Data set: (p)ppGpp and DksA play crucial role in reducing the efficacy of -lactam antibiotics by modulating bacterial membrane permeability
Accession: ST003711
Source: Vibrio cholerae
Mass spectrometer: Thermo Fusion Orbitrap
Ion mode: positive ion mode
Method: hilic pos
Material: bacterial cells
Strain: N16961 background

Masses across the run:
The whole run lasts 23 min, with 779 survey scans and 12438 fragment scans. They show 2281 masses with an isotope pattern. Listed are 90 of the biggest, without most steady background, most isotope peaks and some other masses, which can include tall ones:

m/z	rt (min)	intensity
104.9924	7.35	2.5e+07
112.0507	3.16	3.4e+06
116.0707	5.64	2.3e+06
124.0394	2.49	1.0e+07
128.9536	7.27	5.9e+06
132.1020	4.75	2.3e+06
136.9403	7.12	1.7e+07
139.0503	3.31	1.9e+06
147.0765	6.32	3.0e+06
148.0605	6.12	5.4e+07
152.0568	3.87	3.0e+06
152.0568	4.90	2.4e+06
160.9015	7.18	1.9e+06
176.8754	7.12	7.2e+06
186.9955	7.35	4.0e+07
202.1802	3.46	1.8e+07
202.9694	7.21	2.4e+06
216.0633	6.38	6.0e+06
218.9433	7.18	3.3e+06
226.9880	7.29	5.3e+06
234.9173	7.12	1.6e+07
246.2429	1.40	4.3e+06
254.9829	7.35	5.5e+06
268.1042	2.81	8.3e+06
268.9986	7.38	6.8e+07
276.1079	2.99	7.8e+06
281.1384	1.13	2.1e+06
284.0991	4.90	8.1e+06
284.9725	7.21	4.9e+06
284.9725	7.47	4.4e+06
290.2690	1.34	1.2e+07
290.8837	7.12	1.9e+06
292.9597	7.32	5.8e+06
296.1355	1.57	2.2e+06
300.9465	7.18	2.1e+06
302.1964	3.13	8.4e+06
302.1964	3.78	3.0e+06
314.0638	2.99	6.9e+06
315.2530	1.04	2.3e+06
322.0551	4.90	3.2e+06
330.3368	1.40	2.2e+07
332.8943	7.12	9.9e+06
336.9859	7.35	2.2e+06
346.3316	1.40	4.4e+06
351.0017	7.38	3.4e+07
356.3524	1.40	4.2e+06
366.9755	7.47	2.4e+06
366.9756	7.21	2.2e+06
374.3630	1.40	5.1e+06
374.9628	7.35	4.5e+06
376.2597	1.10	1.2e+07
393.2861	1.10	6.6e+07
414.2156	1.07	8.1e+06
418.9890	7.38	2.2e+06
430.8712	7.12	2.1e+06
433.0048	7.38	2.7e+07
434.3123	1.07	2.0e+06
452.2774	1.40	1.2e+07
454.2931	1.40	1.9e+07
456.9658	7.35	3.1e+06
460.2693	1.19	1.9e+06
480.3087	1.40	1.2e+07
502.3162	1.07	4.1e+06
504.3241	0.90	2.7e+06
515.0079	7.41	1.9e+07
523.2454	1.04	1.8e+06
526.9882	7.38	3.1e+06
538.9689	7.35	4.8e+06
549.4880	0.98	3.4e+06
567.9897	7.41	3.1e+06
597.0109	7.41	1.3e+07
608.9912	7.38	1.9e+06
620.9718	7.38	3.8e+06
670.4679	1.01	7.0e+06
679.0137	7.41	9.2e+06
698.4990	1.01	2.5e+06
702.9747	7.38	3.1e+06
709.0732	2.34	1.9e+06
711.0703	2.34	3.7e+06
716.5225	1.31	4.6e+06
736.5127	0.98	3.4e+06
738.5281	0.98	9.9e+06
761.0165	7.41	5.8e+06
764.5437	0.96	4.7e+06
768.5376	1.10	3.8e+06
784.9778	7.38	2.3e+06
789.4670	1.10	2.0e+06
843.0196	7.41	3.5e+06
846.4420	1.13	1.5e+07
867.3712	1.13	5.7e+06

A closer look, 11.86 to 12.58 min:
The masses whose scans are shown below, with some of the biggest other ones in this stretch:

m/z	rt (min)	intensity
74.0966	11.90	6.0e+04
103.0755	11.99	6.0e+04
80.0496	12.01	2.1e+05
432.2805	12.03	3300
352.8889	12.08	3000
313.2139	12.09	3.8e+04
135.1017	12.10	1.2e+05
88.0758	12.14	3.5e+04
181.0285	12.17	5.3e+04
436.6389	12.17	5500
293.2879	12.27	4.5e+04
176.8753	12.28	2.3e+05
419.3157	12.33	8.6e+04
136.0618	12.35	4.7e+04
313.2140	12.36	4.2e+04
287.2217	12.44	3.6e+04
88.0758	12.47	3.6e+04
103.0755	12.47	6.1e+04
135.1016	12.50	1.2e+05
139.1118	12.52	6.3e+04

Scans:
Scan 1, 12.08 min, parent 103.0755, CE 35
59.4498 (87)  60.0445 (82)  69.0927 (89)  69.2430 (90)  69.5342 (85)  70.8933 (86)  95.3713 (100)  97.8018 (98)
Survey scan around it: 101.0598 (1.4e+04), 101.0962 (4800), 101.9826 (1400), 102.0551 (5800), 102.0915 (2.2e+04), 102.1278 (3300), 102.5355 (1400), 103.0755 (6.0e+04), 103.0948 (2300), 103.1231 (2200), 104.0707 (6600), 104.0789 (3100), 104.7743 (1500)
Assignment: The ion is C5H11O2+. May be an in-source fragment. Some main peaks are unassigned, so the spectrum may be mixed.

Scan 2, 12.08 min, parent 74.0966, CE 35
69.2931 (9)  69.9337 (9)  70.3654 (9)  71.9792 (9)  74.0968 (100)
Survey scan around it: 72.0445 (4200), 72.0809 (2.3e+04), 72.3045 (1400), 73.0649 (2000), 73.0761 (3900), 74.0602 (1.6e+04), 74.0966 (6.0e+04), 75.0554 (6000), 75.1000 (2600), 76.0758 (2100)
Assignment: Tentative composition C4H12N+. A better scan would help confirm this.

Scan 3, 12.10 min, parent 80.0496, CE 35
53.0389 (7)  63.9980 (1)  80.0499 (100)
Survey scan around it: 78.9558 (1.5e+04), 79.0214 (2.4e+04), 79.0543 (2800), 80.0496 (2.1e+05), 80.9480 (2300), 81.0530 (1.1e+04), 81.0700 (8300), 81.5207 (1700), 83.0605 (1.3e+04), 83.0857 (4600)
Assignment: The ion is C5H6N+. May be an in-source fragment.
Peak formulas, by exact mass:
  53.0389 C4H5+ (loss of HCN)
  80.0499 precursor

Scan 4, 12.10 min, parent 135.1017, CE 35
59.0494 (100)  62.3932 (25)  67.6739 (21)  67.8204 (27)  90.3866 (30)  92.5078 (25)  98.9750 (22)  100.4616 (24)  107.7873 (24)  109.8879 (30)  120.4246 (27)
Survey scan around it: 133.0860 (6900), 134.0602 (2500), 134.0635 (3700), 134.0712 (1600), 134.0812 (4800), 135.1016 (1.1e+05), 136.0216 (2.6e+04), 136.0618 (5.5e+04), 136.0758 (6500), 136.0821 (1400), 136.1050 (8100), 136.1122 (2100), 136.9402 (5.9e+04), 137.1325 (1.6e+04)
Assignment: Likely formula C6H14O3 ([M+H]+, ion C6H15O3+). Some main peaks are unassigned, so the spectrum may be mixed.

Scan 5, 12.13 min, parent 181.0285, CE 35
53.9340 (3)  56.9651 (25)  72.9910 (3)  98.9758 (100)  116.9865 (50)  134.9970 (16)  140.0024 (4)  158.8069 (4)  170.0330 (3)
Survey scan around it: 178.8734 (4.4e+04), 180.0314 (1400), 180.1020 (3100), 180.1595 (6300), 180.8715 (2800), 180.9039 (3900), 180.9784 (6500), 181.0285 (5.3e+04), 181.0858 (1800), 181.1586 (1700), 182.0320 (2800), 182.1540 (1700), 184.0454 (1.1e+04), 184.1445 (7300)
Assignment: Likely inorganic or metal-containing ion.

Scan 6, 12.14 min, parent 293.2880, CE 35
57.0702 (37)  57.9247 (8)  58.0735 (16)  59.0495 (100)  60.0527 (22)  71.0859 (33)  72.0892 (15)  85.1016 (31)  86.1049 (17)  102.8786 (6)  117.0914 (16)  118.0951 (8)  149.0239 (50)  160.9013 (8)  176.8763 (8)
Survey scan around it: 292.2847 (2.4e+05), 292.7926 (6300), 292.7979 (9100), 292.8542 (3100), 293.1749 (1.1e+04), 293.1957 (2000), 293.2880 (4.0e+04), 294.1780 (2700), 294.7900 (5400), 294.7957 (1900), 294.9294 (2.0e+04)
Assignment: Likely formula C16H34O3 ([M+NH4]+, ion C16H38NO3+). What was isolated is the M+1 isotope of that ion.

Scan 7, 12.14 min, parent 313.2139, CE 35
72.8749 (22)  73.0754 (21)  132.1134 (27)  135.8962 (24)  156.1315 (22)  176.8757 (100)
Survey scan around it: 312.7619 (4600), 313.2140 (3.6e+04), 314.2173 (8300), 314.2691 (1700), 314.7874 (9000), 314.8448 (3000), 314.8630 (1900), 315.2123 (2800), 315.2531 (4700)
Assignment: The ion is C16H34KO3+. Another ion of the same compound would help confirm this. Some main peaks are unassigned, so the spectrum may be mixed.

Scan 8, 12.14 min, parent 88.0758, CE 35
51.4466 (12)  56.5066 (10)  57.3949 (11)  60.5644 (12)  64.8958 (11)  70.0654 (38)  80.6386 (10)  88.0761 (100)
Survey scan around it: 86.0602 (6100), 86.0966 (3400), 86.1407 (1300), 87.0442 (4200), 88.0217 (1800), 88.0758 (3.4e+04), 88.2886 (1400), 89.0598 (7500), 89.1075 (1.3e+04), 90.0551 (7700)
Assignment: The ion is C4H10NO+. A better scan would help confirm this.

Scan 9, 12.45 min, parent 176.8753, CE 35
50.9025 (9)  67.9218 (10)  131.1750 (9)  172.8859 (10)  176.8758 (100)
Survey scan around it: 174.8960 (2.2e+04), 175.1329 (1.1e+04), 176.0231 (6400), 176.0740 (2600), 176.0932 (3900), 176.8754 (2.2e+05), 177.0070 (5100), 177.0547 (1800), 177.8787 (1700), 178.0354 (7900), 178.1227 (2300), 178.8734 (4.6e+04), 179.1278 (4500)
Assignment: Likely inorganic or metal-containing ion.

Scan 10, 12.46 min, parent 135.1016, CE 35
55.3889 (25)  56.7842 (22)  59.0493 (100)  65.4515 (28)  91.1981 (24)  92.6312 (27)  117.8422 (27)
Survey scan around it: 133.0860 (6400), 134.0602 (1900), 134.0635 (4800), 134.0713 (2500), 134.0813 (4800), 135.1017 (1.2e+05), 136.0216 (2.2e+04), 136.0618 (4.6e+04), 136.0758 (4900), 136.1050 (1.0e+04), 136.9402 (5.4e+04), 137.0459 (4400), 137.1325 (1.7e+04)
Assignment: The ion is C6H15O3+. A better scan would help confirm this. Some main peaks are unassigned, so the spectrum may be mixed.

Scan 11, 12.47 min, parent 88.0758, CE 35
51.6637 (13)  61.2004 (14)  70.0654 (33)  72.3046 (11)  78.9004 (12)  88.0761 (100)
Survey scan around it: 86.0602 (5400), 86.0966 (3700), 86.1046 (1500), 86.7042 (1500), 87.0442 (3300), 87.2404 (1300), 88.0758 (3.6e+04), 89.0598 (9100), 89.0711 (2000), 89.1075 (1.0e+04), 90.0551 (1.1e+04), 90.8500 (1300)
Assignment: The ion is C4H10NO+. A better scan would help confirm this.

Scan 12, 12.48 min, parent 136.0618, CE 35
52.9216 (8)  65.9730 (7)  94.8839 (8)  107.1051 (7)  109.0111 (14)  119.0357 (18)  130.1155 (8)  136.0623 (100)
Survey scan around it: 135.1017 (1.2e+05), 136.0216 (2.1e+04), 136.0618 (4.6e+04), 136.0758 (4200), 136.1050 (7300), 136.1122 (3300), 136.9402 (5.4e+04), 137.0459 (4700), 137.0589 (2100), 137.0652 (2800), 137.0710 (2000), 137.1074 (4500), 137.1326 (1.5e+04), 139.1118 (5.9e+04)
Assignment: The ion is C5H6N5+.

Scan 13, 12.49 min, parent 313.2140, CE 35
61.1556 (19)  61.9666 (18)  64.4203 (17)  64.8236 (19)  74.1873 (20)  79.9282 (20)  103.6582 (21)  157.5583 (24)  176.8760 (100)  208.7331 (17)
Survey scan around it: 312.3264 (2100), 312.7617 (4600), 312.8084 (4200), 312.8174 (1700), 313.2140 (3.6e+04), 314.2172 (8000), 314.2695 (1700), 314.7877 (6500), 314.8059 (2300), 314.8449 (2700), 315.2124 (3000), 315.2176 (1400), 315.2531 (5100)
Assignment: The ion is C16H34KO3+. Another ion of the same compound would help confirm this. Some main peaks are unassigned, so the spectrum may be mixed.

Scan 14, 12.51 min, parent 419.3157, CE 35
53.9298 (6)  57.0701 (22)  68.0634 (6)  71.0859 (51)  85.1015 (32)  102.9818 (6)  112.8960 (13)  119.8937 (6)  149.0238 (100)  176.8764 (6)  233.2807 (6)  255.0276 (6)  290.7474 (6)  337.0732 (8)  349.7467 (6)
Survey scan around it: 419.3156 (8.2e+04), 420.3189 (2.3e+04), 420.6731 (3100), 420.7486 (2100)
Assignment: Likely formula C26H42O4 ([M+H]+, ion C26H43O4+). Class: Benzene and substituted derivatives. A better scan would help confirm this.
Peak formulas, by exact mass:
  57.0701 C4H9+
  71.0859 C5H11+
  85.1015 C6H13+
  149.0238 C8H5O3+
Structure candidates for C26H42O4 [M+H]+, most likely first:
  Diisononyl phthalate, CC(C)CCCCCCOC(=O)c1ccccc1C(=O)OCCCCCCC(C)C 39%
  bis(4,5,5-trimethylhexyl) benzene-1,2-dicarboxylate, CC(CCCOC(=O)c1ccccc1C(=O)OCCCC(C)C(C)(C)C)C(C)(C)C 5%
  Octyl decyl phthalate, CCCCCCCCCCOC(=O)c1ccccc1C(=O)OCCCCCCCC 4%
  bis(4,5-dimethylheptyl) benzene-1,2-dicarboxylate, CCC(C)C(C)CCCOC(=O)c1ccccc1C(=O)OCCCC(C)C(C)CC 4%
  not listed 48%

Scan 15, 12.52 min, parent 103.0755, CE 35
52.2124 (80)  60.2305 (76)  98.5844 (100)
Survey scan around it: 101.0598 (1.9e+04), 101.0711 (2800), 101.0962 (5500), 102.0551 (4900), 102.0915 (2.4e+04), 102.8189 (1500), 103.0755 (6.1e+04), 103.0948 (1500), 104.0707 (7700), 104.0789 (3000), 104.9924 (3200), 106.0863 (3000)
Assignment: The ion is C5H11O2+. A better scan would help confirm this. Some main peaks are unassigned, so the spectrum may be mixed.

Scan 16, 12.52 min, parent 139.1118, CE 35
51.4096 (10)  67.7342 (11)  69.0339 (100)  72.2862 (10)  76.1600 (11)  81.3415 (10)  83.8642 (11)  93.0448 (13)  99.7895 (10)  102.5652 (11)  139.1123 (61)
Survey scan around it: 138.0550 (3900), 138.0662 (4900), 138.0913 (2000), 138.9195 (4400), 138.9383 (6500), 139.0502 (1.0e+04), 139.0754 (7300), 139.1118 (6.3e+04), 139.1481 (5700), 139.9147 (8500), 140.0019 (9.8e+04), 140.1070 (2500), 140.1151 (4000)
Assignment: [M+H]+ of C9H14O; probably Isophorone, CC1=CC(=O)CC(C)(C)C1 or a near isomer. Class: Organooxygen compounds.
Peak formulas, by exact mass:
  69.0339 C4H5O+ (loss of C5H10)
  139.1123 precursor
Structure candidates for C9H14O [M+H]+, most likely first:
  Isophorone, CC1=CC(=O)CC(C)(C)C1 33%
  3,4,5-trimethylcyclohex-2-en-1-one, CC1=CC(=O)CC(C)C1C 6%
  6-methylocta-2,5-dien-4-one, CC=CC(=O)C=C(C)CC 5%
  nona-1,3-dien-1-one, CCCCCC=CC=C=O 4%
  not listed 52%

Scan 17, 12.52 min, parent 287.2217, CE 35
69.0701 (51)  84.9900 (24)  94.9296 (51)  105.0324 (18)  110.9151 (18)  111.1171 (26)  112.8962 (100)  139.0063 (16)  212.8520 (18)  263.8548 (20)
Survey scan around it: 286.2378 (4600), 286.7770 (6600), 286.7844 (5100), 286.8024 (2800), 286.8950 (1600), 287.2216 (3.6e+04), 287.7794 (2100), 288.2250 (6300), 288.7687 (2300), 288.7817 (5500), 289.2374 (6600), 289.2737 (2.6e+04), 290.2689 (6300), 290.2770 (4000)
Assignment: Tentative composition C16H31O4+. A better scan would help confirm this. Some main peaks are unassigned, so the spectrum may be mixed.

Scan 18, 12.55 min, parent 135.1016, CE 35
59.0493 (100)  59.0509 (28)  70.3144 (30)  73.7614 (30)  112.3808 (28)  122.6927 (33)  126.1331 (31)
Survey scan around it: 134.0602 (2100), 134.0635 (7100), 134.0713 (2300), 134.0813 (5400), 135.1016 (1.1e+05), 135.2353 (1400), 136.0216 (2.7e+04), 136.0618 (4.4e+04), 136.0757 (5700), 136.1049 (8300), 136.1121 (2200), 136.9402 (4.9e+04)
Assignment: Likely formula C6H14O3 ([M+H]+, ion C6H15O3+). Some main peaks are unassigned, so the spectrum may be mixed.

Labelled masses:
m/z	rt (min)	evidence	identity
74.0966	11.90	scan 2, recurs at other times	tentatively C4H12N+ (perhaps background, or a peak's tail)
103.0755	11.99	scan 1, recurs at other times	probably C5H11O2+ (the spectrum may be mixed) (perhaps background, or a peak's tail)
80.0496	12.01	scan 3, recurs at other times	C5H6N+ (perhaps background, or a peak's tail)
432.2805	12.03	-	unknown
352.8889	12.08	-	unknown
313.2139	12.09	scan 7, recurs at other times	probably C16H34KO3+ (the spectrum may be mixed) (perhaps background, or a peak's tail)
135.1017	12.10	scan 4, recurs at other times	probably C6H14O3 [M+H]+ (the spectrum may be mixed) (perhaps background, or a peak's tail)
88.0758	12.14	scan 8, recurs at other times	probably C4H10NO+ (perhaps background, or a peak's tail)
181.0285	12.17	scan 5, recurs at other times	probably an inorganic or metal-containing ion (perhaps background, or a peak's tail)
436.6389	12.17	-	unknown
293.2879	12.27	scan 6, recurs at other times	perhaps an isotope peak of C16H38NO3+ (perhaps background, or a peak's tail)
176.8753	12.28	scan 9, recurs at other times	probably an inorganic or metal-containing ion (perhaps background, or a peak's tail)
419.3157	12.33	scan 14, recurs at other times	probably C26H42O4 [M+H]+ (perhaps background, or a peak's tail)
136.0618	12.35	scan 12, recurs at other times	probably C5H6N5+ (perhaps background, or a peak's tail)
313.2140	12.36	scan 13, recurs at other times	probably C16H34KO3+ (the spectrum may be mixed) (perhaps background, or a peak's tail)
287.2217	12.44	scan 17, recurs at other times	tentatively C16H31O4+ (the spectrum may be mixed) (perhaps background, or a peak's tail)
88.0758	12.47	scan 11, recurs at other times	probably C4H10NO+ (perhaps background, or a peak's tail)
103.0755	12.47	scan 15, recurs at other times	probably C5H11O2+ (the spectrum may be mixed) (perhaps background, or a peak's tail)
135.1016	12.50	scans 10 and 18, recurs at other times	probably C6H14O3 [M+H]+ (the spectrum may be mixed) (perhaps background, or a peak's tail)
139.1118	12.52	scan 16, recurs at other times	likely Isophorone or an isomer, C9H14O [M+H]+ (perhaps background, or a peak's tail)